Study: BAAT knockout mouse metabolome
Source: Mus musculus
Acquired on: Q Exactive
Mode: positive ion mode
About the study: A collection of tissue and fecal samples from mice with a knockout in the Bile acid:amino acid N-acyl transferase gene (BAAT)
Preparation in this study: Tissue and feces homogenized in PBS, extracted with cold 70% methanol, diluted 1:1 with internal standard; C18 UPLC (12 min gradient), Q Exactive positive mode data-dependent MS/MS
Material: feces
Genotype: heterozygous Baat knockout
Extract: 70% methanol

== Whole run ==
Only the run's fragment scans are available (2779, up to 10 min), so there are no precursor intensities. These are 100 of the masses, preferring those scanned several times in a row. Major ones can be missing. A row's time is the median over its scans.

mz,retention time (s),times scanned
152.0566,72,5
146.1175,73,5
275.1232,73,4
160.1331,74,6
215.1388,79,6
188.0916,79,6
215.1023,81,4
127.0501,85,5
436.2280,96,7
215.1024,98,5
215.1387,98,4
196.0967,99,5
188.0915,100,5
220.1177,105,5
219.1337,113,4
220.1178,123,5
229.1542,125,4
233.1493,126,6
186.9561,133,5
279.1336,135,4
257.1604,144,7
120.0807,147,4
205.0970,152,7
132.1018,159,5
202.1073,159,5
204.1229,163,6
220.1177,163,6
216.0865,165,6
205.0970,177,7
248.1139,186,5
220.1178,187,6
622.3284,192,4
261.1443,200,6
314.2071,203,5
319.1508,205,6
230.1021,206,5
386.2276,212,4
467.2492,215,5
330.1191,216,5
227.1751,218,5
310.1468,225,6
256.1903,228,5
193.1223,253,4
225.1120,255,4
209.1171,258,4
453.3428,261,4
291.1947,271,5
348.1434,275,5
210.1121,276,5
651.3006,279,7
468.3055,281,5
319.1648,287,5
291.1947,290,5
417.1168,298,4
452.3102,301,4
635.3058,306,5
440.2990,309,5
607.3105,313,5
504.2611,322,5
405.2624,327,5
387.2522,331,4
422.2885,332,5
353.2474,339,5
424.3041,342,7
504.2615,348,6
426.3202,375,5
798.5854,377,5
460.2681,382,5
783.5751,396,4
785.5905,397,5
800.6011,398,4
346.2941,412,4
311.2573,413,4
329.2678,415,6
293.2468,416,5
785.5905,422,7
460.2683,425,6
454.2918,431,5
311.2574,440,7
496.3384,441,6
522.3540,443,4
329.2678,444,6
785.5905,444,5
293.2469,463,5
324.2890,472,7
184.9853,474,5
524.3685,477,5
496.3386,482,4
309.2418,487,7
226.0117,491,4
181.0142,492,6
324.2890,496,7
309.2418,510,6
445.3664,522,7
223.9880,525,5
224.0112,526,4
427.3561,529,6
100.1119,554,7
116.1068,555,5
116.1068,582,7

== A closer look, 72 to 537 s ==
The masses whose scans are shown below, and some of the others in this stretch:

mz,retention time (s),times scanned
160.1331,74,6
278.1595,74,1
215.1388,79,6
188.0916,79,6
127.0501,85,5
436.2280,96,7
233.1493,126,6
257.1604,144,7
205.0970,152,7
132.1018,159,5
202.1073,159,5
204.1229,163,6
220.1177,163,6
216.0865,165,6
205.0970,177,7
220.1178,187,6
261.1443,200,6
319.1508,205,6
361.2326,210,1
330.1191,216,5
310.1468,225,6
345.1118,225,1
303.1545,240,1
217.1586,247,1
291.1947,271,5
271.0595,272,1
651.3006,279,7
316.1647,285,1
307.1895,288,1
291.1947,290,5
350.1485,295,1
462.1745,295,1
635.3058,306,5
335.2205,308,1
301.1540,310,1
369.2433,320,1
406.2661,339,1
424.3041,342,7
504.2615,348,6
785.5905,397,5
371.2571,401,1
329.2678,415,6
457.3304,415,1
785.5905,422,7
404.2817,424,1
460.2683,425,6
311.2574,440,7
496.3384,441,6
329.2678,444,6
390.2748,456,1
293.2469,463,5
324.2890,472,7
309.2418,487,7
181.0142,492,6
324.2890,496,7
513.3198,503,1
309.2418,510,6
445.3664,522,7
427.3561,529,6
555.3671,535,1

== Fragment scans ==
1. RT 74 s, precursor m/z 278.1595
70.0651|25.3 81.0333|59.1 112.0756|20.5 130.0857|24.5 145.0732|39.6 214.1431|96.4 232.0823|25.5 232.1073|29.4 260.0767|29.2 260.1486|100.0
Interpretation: C12H24NO6+; most likely C12H23NO6 as [M+H]+. No structure assigned. Likely class: Carboxylic acids and derivatives.
Assigned peaks: 70.0651 C4H8N+; 81.0333 C5H5O+; 112.0756 C6H10NO+; 130.0857 C6H12NO2+; 214.1431 C11H20NO3+; 260.1486 C12H22NO5+

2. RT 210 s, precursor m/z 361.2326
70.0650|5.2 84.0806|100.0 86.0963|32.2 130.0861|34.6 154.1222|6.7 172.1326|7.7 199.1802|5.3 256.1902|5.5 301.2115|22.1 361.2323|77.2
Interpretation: C17H33N2O6+; most likely C17H32N2O6 as [M+H]+. No structure assigned. Likely class: Carboxylic acids and derivatives.
Assigned peaks: 70.0650 C4H8N+; 84.0806 C5H10N+; 86.0963 C5H12N+; 130.0861 C6H12NO2+; 154.1222 C9H16NO+; 172.1326 C9H18NO2+; 199.1802 C11H23N2O+; 256.1902 C14H26NO3+; 301.2115 C15H29N2O4+; 361.2323 C17H33N2O6+ precursor

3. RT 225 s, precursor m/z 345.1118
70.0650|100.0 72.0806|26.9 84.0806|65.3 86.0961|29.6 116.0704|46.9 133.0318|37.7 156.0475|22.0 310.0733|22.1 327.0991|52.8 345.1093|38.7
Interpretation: Low-mass fragments fit 116.0704 C5H10NO2+, 86.0961 C5H12N+, 84.0806 C5H10N+, 72.0806 C4H10N+, 70.0650 C4H8N+. Possible markers: 86.0961 (leucine or isoleucine immonium), 84.0806 (lysine or pipecolate immonium), 70.0650 (proline immonium). Ranked ion formulas (unconfirmed): C14H21N2O6S+, score 0.16.

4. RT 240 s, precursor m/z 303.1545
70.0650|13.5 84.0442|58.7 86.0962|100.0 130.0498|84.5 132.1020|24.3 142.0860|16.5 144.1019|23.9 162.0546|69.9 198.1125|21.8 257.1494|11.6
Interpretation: C13H23N2O6+; most likely C13H22N2O6 as [M+H]+. No structure assigned. Likely class: Carboxylic acids and derivatives.
Candidates for C13H22N2O6 [M+H]+, with the chance of each: CC(=O)NC(CCC(=O)NC(CC(C)C)C(=O)O)C(=O)O (in silico): 0.19; something else: 0.81
Assigned peaks: 70.0650 C4H8N+; 84.0442 C4H6NO+; 86.0962 C5H12N+; 130.0498 C5H8NO3+; 132.1020 C6H14NO2+; 142.0860 C7H12NO2+; 144.1019 C7H14NO2+; 162.0546 C9H8NO2+; 198.1125 C10H16NO3+; 257.1494 C12H21N2O4+

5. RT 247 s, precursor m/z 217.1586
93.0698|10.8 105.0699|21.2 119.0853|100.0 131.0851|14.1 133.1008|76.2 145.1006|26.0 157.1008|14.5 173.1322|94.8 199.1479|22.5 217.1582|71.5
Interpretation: The ion is C15H21O+.
Assigned peaks: 93.0698 C7H9+; 105.0699 C8H9+; 119.0853 C9H11+; 131.0851 C10H11+; 133.1008 C10H13+; 145.1006 C11H13+; 157.1008 C12H13+; 173.1322 C13H17+; 199.1479 C15H19+; 217.1582 C15H21O+ precursor

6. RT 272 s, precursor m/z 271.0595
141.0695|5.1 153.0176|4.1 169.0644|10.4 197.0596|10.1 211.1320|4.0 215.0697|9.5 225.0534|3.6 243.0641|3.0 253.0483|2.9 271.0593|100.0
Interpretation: The ion is best explained as C15H11O5+.
Assigned peaks: 141.0695 C11H9+; 153.0176 C7H5O4+; 169.0644 C12H9O+; 197.0596 C13H9O2+; 215.0697 C13H11O3+; 225.0534 C14H9O3+; 243.0641 C14H11O4+; 253.0483 C15H9O4+; 271.0593 C15H11O5+ precursor

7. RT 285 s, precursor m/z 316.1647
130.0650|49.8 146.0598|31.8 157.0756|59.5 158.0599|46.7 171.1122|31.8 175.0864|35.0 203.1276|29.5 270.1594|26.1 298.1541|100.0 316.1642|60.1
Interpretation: C17H22N3O3+; most likely C17H21N3O3 as [M+H]+. No structure assigned. Likely class: Indoles and derivatives.
Assigned peaks: 130.0650 C9H8N+; 146.0598 C9H8NO+; 157.0756 C10H9N2+; 158.0599 C10H8NO+; 171.1122 C8H15N2O2+; 175.0864 C10H11N2O+; 270.1594 C16H20N3O+; 298.1541 C17H20N3O2+; 316.1642 C17H22N3O3+ precursor

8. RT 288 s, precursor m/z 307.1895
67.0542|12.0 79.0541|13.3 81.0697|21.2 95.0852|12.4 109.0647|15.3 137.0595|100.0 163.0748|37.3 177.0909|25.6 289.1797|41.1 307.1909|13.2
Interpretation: The ion is C18H27O4+.
Assigned peaks: 67.0542 C5H7+; 79.0541 C6H7+; 81.0697 C6H9+; 95.0852 C7H11+; 109.0647 C7H9O+; 137.0595 C8H9O2+; 163.0748 C10H11O2+; 177.0909 C11H13O2+; 289.1797 C18H25O3+; 307.1909 C18H27O4+ precursor

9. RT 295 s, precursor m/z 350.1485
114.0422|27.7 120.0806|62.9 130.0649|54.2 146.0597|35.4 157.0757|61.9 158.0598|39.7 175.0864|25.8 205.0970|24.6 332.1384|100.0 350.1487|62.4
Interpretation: C20H20N3O3+; most likely C20H19N3O3 as [M+H]+. No structure assigned.
Candidates for C20H19N3O3 [M+H]+, with the chance of each: O=C1NC(Cc2ccccc2)C(=O)N2C1CC1(O)c3ccccc3NC21: 0.50; O=C1NC(Cc2cn(O)c3ccccc23)C(=O)NC1Cc1ccccc1: 0.06; something else: 0.44
Assigned peaks: 120.0806 C8H10N+; 130.0649 C9H8N+; 146.0597 C9H8NO+; 157.0757 C10H9N2+; 158.0598 C10H8NO+; 175.0864 C10H11N2O+; 205.0970 C11H13N2O2+; 332.1384 C20H18N3O2+; 350.1487 C20H20N3O3+ precursor

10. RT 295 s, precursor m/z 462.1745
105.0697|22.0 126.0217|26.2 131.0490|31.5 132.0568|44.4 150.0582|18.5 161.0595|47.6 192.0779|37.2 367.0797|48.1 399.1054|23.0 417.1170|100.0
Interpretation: C23H28NO9+; most likely C23H24O9 as [M+NH4]+. No structure assigned.
Assigned peaks: 105.0697 C8H9+; 131.0490 C9H7O+; 132.0568 C9H8O+•; 161.0595 C10H9O2+; 192.0779 C11H12O3+•; 367.0797 C20H15O7+; 399.1054 C21H19O8+; 417.1170 C21H21O9+

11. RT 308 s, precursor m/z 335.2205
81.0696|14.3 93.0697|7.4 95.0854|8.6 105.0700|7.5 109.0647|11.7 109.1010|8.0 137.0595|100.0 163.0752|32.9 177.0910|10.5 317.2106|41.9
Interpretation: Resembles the [M+H-H2O]+ spectrum of FA 18:3;O2 (m/z 293.2111); the precursor differs by +C2H2O. (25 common, 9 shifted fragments) Ion formula C20H31O4+. The link is tentative.
Assigned peaks: 81.0696 C6H9+; 93.0697 C7H9+; 95.0854 C7H11+; 105.0700 C8H9+; 109.0647 C7H9O+; 109.1010 C8H13+; 137.0595 C8H9O2+; 163.0752 C10H11O2+; 177.0910 C11H13O2+; 317.2106 C20H29O3+

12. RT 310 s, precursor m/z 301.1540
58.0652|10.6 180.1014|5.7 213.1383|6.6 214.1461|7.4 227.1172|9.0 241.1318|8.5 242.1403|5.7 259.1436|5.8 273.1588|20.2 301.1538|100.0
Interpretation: Tentative composition C17H21N2O3+. A better scan would help confirm this.
Assigned peaks: 58.0652 C3H8N+; 180.1014 C10H14NO2+; 213.1383 C14H17N2+; 214.1461 C14H18N2+•; 227.1172 C14H15N2O+; 242.1403 C15H18N2O+•; 259.1436 C15H19N2O2+; 273.1588 C16H21N2O2+; 301.1538 C17H21N2O3+ precursor

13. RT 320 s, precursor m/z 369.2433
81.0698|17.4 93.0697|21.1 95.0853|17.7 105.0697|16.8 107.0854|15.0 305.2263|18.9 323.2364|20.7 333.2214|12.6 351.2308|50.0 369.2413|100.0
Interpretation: The ion is C24H33O3+. Likely class: Steroids and steroid derivatives.
Assigned peaks: 81.0698 C6H9+; 93.0697 C7H9+; 95.0853 C7H11+; 105.0697 C8H9+; 107.0854 C8H11+; 305.2263 C23H29+; 323.2364 C23H31O+; 333.2214 C24H29O+; 351.2308 C24H31O2+; 369.2413 C24H33O3+ precursor

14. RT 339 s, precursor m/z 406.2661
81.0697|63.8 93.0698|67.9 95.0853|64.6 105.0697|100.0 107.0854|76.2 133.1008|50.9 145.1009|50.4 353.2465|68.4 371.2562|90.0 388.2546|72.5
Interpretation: The ion is C24H37O5+. What was isolated is the M+1 isotope of that ion.

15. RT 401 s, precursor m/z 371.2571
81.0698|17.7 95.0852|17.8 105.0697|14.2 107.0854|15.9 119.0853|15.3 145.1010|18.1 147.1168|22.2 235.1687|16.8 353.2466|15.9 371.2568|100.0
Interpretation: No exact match. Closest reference: 7-ethenyl-1,4a,7-trimethyl-6-oxo-2,3,4,8,8a,9,10,10a-octahydrophenanthrene-1-carboxylic acid, C=CC1(C)CC2CCC3C(C)(C(=O)O)CCCC3(C)C2=CC1=O ([M+H]+ 317.2111), shifted by +54.0470 (+C4H6). (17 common, 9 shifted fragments) So [M+H]+ of C24H34O3. Treat the relationship as a lead only.
Assigned peaks: 81.0698 C6H9+; 95.0852 C7H11+; 105.0697 C8H9+; 107.0854 C8H11+; 119.0853 C9H11+; 145.1010 C11H13+; 147.1168 C11H15+; 371.2568 C24H35O3+ precursor

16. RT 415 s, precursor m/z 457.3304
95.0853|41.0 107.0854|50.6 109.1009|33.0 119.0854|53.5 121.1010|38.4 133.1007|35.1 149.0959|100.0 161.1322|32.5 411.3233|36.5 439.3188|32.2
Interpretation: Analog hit: Asiatic Acid | CC1CCC2(C(=O)O)CCC3(C)C(=CCC4C5(C)CC(O)C(O)C(C)(CO)C5CCC43C)C2C1C | [M+H-H2O]+ | delta -14.0157 | -CH2. 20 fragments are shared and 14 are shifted. Ion formula C29H45O4+. The formula is firmer than the structure.
Assigned peaks: 95.0853 C7H11+; 107.0854 C8H11+; 109.1009 C8H13+; 119.0854 C9H11+; 121.1010 C9H13+; 133.1007 C10H13+; 161.1322 C12H17+; 411.3233 C28H43O2+; 439.3188 C29H43O3+

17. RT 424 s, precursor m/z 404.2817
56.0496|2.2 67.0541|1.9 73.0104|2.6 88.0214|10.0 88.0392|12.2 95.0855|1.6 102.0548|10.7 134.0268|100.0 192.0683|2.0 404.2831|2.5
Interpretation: C21H42NO4S+ fits the precursor's mass; [M+H]+ of C21H41NO4S. Structure not assigned.
Assigned peaks: 88.0214 C3H6NS+; 88.0392 C3H6NO2+; 102.0548 C4H8NO2+; 134.0268 C4H8NO2S+; 404.2831 C21H42NO4S+ precursor

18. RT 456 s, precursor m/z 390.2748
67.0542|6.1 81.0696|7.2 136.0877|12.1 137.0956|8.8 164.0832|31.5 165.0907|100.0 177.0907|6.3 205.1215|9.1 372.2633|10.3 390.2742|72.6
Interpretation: Ion C22H36N3O3+; neutral C22H35N3O3, RDBE 7; structure open.
Assigned peaks: 67.0542 C5H7+; 81.0696 C6H9+; 137.0956 C9H13O+; 164.0832 C10H12O2+•; 165.0907 C10H13O2+; 177.0907 C11H13O2+; 205.1215 C13H17O2+; 372.2633 C22H34N3O2+; 390.2742 C22H36N3O3+ precursor

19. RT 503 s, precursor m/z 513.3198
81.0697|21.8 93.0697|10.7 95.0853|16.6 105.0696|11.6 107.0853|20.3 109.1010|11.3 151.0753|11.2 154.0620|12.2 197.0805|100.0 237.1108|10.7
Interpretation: Tentative composition C31H45O6+.
Assigned peaks: 81.0697 C6H9+; 93.0697 C7H9+; 95.0853 C7H11+; 105.0696 C8H9+; 107.0853 C8H11+; 109.1010 C8H13+; 151.0753 C9H11O2+; 154.0620 C8H10O3+•; 197.0805 C10H13O4+; 237.1108 C13H17O4+

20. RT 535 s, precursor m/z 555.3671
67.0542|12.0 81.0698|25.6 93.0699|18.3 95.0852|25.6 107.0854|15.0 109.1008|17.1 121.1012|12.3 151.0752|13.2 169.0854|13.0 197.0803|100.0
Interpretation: The ion is C34H51O6+.
Assigned peaks: 67.0542 C5H7+; 81.0698 C6H9+; 93.0699 C7H9+; 95.0852 C7H11+; 107.0854 C8H11+; 109.1008 C8H13+; 121.1012 C9H13+; 151.0752 C9H11O2+; 169.0854 C9H13O3+; 197.0803 C10H13O4+

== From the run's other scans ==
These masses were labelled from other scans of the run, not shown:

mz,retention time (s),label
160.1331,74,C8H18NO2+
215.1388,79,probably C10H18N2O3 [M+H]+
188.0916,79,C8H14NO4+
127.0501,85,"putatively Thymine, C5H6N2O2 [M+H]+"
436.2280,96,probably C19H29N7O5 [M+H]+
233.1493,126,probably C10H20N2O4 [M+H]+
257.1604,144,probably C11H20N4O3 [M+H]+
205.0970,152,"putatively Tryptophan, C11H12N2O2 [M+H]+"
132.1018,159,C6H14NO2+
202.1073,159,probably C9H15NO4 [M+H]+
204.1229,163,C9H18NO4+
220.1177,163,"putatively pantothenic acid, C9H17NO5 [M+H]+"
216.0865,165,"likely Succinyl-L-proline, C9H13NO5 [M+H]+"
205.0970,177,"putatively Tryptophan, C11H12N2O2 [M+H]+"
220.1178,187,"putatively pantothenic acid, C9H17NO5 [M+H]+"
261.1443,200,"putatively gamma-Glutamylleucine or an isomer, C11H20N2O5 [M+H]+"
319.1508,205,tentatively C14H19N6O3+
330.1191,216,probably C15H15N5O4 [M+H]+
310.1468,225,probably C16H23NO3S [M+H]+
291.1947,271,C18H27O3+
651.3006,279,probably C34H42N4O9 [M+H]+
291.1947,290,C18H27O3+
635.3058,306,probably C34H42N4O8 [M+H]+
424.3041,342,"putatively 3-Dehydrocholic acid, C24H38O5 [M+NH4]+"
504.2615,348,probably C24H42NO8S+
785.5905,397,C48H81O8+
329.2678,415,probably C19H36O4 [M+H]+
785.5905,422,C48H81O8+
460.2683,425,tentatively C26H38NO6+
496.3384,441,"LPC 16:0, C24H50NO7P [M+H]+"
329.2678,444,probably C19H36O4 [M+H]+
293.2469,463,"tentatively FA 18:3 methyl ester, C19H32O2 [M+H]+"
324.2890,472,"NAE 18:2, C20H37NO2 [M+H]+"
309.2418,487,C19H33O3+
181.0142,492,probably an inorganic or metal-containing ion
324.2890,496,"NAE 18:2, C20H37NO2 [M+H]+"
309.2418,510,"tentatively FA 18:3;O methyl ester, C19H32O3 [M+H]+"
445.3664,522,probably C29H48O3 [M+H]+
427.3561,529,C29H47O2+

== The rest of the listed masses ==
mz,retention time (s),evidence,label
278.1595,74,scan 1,probably C12H23NO6 [M+H]+
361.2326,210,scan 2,probably C17H32N2O6 [M+H]+
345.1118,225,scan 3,unassigned
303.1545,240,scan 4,probably C13H22N2O6 [M+H]+
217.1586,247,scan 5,C15H21O+
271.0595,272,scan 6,C15H11O5+
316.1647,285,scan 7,probably C17H21N3O3 [M+H]+
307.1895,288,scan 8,C18H27O4+
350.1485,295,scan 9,probably C20H19N3O3 [M+H]+
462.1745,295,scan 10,probably C23H24O9 [M+NH4]+
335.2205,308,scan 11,C20H31O4+
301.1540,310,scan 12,tentatively C17H21N2O3+
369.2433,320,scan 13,C24H33O3+
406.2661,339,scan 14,perhaps an isotope peak of C24H37O5+
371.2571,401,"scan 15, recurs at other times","probably C24H34O3 [M+H]+ (perhaps background, or a peak's tail)"
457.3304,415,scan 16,C29H45O4+
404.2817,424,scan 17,probably C21H41NO4S [M+H]+
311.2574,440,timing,probably [M+H-H2O]+ of the molecule that gives 329.2678 (C19H36O4)
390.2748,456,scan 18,C22H36N3O3+
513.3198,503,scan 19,tentatively C31H45O6+
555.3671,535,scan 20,C34H51O6+

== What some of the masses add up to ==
- At 444 s, 2 masses probably come from one molecule, C19H36O4: 329.2678 [M+H]+ and 311.2574 [M+H-H2O]+.